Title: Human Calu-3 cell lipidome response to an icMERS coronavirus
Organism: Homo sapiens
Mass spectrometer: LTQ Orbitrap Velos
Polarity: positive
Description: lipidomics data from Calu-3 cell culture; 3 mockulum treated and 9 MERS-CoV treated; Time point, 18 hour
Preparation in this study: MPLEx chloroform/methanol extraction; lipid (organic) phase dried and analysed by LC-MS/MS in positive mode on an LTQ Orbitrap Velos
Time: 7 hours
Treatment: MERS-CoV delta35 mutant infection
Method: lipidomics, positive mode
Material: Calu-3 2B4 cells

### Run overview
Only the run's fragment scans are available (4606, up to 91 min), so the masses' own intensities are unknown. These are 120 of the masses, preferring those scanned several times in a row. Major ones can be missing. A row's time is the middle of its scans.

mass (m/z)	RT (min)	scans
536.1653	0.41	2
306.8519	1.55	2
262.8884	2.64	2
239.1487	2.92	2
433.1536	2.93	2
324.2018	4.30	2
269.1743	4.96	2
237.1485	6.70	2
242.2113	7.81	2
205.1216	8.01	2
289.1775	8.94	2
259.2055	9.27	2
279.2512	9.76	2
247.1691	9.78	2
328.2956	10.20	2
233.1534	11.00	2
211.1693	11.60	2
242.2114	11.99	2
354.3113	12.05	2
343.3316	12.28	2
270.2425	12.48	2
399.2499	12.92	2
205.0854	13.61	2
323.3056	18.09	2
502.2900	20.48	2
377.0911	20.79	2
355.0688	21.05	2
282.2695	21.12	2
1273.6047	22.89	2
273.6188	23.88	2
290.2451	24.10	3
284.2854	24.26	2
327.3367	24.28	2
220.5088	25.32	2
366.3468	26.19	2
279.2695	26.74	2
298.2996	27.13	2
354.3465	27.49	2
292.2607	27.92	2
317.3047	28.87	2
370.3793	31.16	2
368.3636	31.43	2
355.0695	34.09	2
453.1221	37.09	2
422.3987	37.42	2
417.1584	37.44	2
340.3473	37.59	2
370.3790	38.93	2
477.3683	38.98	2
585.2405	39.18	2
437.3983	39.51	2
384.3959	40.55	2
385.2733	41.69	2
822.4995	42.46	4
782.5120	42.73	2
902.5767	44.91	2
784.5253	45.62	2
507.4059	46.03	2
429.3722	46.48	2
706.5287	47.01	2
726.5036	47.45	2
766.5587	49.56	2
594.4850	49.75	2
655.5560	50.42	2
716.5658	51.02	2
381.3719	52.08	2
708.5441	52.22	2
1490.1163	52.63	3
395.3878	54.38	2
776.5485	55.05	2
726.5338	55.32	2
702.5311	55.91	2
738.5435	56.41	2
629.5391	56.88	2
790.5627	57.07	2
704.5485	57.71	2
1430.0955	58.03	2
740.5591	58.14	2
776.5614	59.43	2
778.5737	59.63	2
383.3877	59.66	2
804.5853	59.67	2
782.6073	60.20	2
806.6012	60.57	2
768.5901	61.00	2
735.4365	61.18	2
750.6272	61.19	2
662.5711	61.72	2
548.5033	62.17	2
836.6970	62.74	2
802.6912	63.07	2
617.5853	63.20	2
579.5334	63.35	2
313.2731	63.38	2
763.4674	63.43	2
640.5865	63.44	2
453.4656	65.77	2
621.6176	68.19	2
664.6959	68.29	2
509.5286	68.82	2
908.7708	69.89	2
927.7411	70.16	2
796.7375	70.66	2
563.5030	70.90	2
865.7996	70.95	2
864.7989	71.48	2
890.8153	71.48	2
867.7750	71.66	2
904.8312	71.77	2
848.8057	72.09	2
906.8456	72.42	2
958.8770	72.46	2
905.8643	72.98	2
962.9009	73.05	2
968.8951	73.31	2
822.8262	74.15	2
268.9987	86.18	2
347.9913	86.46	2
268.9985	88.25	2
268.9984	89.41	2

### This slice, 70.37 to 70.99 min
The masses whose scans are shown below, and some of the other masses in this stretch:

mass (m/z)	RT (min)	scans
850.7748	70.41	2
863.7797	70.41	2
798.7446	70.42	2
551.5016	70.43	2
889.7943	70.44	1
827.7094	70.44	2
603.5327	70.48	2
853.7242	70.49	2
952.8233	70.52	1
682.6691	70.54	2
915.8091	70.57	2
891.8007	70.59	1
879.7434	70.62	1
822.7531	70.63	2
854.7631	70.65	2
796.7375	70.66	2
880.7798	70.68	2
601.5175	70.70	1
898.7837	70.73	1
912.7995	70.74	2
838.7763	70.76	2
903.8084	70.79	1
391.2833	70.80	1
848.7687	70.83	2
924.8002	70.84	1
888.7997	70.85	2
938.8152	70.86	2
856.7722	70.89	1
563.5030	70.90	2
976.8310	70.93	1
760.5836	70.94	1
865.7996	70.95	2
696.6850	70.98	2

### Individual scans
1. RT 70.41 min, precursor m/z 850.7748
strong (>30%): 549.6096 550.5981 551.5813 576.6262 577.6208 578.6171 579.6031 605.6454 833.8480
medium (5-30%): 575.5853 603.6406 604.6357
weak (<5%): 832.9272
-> Tentative composition C53H102NO6+. The selected precursor is its M+2 isotope peak.

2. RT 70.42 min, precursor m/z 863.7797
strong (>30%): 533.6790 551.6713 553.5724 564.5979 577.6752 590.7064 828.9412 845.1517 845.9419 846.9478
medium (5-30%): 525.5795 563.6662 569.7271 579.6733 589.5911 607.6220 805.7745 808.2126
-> Tentative composition C53H103N2O6+. Another ion of the same compound would help confirm this.

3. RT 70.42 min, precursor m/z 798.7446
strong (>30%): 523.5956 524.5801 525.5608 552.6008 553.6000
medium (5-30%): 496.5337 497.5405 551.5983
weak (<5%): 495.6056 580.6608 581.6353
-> Tentative composition C49H98NO6+. The selected precursor is its M+2 isotope peak.

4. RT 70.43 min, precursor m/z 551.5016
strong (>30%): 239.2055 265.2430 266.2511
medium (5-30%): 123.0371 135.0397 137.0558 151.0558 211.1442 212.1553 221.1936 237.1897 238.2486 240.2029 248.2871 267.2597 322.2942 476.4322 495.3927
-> Tentative composition C35H67O4+. A better scan would help confirm this.

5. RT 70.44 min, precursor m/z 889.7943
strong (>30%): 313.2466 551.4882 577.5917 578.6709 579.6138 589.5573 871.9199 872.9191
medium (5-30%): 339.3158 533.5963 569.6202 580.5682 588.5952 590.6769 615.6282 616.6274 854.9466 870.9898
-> Tentative composition C55H105N2O6+. Another ion of the same compound would help confirm this.

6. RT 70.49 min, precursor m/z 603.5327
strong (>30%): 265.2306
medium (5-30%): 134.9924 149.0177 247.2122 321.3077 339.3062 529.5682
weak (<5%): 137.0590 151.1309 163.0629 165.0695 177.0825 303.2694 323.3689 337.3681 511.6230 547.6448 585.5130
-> Composition C39H71O4+; not identified further. A better scan would help confirm this.

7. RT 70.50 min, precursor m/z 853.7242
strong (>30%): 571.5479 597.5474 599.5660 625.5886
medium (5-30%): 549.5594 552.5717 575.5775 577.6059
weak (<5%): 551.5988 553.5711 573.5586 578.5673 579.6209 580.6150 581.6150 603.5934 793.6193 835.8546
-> Composition C53H98NaO6+; not identified further. A better scan would help confirm this.

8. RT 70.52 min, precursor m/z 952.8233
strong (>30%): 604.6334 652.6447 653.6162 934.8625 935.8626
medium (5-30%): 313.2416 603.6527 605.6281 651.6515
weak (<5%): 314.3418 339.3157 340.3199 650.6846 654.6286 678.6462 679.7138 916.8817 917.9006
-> Tentative composition C61H108NO6+. The selected precursor is its M+2 isotope peak.

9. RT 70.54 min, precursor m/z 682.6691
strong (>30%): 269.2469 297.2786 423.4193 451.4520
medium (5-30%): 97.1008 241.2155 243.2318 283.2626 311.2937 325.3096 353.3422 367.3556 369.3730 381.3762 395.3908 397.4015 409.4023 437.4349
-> Tentatively 9-hexadecanoyloxyheptacosanoic acid, CCCCCCCCCCCCCCCCCCC(CCCCCCCC(=O)O)OC(=O)CCCCCCCCCCCCCCC or a related isomer (C43H84O4, [M+NH4]+). (p = 0.51).
Peaks: 97.1008: C7H13+; 241.2155: C15H29O2+; 243.2318: C15H31O2+; 269.2469: C17H33O2+; 283.2626: C18H35O2+; 297.2786: C19H37O2+; 311.2937: C20H39O2+; 325.3096: C21H41O2+; 353.3422: C23H45O2+; 367.3556: C24H47O2+; 369.3730: C24H49O2+; 423.4193: C28H55O2+; 437.4349: C29H57O2+; 451.4520: C30H59O2+

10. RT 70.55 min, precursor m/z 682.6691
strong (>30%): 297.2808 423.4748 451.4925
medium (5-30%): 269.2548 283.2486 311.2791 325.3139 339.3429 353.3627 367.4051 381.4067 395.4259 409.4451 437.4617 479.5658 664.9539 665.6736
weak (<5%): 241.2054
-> Tentative composition C43H88NO4+.

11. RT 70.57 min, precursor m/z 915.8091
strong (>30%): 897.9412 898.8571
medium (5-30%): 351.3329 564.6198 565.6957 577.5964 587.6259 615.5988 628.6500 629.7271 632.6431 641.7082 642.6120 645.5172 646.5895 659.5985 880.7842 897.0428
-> Tentative composition C57H107N2O6+. Another ion of the same compound would help confirm this.

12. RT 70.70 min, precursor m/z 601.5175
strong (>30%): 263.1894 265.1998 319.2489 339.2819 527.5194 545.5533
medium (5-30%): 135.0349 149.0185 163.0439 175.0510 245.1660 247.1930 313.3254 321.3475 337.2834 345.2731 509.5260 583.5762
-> Tentative composition C39H69O4+. A better scan would help confirm this. Much of the strong signal is not assigned to this ion.

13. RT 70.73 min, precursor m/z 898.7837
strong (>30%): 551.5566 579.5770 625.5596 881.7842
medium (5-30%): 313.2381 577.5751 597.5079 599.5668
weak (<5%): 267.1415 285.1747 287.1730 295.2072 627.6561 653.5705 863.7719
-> Tentative composition C57H104NO6+. A better scan would help confirm this. (p = 0.75).
Peaks: 313.2381: C18H33O4+; 551.5566: C40H71+; 597.5079: C36H69O6+; 881.7842: C57H103NO5+•

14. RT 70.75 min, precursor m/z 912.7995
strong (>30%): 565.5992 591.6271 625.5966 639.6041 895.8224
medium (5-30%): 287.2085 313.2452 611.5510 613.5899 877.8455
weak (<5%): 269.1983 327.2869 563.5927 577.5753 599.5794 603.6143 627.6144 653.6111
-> Tentative composition C58H106NO6+. A better scan would help confirm this.

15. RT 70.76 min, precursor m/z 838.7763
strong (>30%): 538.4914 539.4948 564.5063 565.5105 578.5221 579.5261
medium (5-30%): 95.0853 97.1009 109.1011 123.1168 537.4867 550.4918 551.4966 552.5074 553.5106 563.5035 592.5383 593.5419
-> Tentative composition C52H102NO6+. The selected precursor is its M+2 isotope peak.

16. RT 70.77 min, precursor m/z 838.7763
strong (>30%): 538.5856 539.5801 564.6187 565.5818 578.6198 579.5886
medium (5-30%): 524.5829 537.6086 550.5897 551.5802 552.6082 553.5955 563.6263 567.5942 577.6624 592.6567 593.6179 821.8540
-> Tentative composition C52H102NO6+. The selected precursor is its M+2 isotope peak.

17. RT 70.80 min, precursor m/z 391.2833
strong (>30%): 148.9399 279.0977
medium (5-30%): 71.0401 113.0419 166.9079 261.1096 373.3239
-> Tentative composition C24H39O4+. A better scan would help confirm this. Much of the strong signal is not assigned to this ion.

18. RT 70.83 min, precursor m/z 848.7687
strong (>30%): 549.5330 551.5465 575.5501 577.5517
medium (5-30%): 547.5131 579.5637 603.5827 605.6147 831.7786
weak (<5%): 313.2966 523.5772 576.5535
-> Composition C53H102NO6+; not identified further. A better scan would help confirm this.

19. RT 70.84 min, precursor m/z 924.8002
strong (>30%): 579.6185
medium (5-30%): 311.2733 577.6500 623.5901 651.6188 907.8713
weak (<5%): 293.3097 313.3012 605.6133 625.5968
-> Tentative composition C59H106NO6+. A better scan would help confirm this.

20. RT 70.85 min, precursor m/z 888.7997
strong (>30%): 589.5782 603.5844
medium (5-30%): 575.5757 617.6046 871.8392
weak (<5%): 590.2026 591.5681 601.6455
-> Tentative composition C56H106NO6+. (p = 0.74).
Peaks: 575.5757: C39H75O2+

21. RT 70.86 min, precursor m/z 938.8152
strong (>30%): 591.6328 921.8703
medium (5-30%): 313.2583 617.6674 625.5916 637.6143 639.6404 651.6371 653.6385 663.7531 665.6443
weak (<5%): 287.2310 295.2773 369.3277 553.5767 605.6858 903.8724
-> Tentative composition C60H108NO6+.

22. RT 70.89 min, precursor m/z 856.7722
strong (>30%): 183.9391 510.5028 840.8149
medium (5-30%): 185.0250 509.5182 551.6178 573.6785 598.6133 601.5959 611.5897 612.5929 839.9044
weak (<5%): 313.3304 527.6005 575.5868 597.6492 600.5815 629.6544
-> Tentative composition C55H102NO5+. A better scan would help confirm this. Much of the strong signal is not assigned to this ion.

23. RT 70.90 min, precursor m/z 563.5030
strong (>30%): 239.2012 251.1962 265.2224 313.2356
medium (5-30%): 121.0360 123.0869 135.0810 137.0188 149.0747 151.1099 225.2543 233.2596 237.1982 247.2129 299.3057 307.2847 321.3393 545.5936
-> Tentative composition C36H67O4+.

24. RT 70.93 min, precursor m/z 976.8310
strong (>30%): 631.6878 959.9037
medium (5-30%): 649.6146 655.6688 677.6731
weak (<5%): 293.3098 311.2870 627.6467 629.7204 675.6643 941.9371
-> Tentative composition C63H110NO6+. A better scan would help confirm this.

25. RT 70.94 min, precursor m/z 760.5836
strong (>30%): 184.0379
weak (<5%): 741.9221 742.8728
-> Tentative composition C42H83NO8P+. A better scan would help confirm this. (p = 0.70).
Peaks: 184.0379: C4H11NO5P+

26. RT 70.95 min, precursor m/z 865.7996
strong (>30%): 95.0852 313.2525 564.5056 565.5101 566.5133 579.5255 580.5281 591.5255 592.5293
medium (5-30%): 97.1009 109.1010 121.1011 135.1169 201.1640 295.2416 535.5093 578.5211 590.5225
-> Tentative composition C53H105N2O6+. Another ion of the same compound would help confirm this. (p = 0.69).
Peaks: 95.0852: C7H11+; 97.1009: C7H13+; 109.1010: C8H13+; 121.1011: C9H13+; 135.1169: C10H15+; 201.1640: C15H21+; 295.2416: C22H31+; 313.2525: C22H33O+; 535.5093: C35H67O3+; 566.5133: C35H68NO4+; 580.5281: C36H70NO4+; 592.5293: C37H70NO4+

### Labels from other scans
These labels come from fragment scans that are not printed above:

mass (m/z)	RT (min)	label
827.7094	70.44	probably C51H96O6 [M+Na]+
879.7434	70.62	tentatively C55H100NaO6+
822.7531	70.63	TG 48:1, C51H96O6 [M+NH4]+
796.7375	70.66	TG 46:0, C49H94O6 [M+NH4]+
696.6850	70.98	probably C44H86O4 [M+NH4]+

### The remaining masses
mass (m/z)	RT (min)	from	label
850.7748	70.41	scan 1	perhaps an isotope peak of C53H102NO6+
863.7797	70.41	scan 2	tentatively C53H103N2O6+
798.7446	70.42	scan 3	perhaps an isotope peak of C49H98NO6+
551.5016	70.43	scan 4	tentatively C35H67O4+
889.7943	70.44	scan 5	tentatively C55H105N2O6+
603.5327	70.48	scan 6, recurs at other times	probably C39H71O4+ (perhaps background, or a peak's tail)
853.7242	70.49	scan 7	probably C53H98NaO6+
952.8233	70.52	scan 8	perhaps an isotope peak of C61H108NO6+
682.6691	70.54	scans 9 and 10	tentatively 9-hexadecanoyloxyheptacosanoic acid or an isomer, C43H84O4 [M+NH4]+
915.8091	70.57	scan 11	tentatively C57H107N2O6+
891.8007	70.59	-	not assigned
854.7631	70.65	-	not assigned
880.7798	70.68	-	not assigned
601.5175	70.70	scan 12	tentatively C39H69O4+ (the spectrum may be mixed)
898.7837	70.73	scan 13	tentatively C57H104NO6+
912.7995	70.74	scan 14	tentatively C58H106NO6+
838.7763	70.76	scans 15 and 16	perhaps an isotope peak of C52H102NO6+
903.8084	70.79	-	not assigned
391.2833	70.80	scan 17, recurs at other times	tentatively C24H39O4+ (the spectrum may be mixed) (perhaps background, or a peak's tail)
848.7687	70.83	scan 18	probably C53H102NO6+
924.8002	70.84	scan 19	tentatively C59H106NO6+
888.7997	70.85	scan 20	tentatively C56H106NO6+
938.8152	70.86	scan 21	tentatively C60H108NO6+
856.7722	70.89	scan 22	tentatively C55H102NO5+ (the spectrum may be mixed)
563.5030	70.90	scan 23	tentatively C36H67O4+
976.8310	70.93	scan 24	tentatively C63H110NO6+
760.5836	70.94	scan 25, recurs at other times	tentatively C42H83NO8P+ (perhaps background, or a peak's tail)
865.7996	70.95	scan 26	tentatively C53H105N2O6+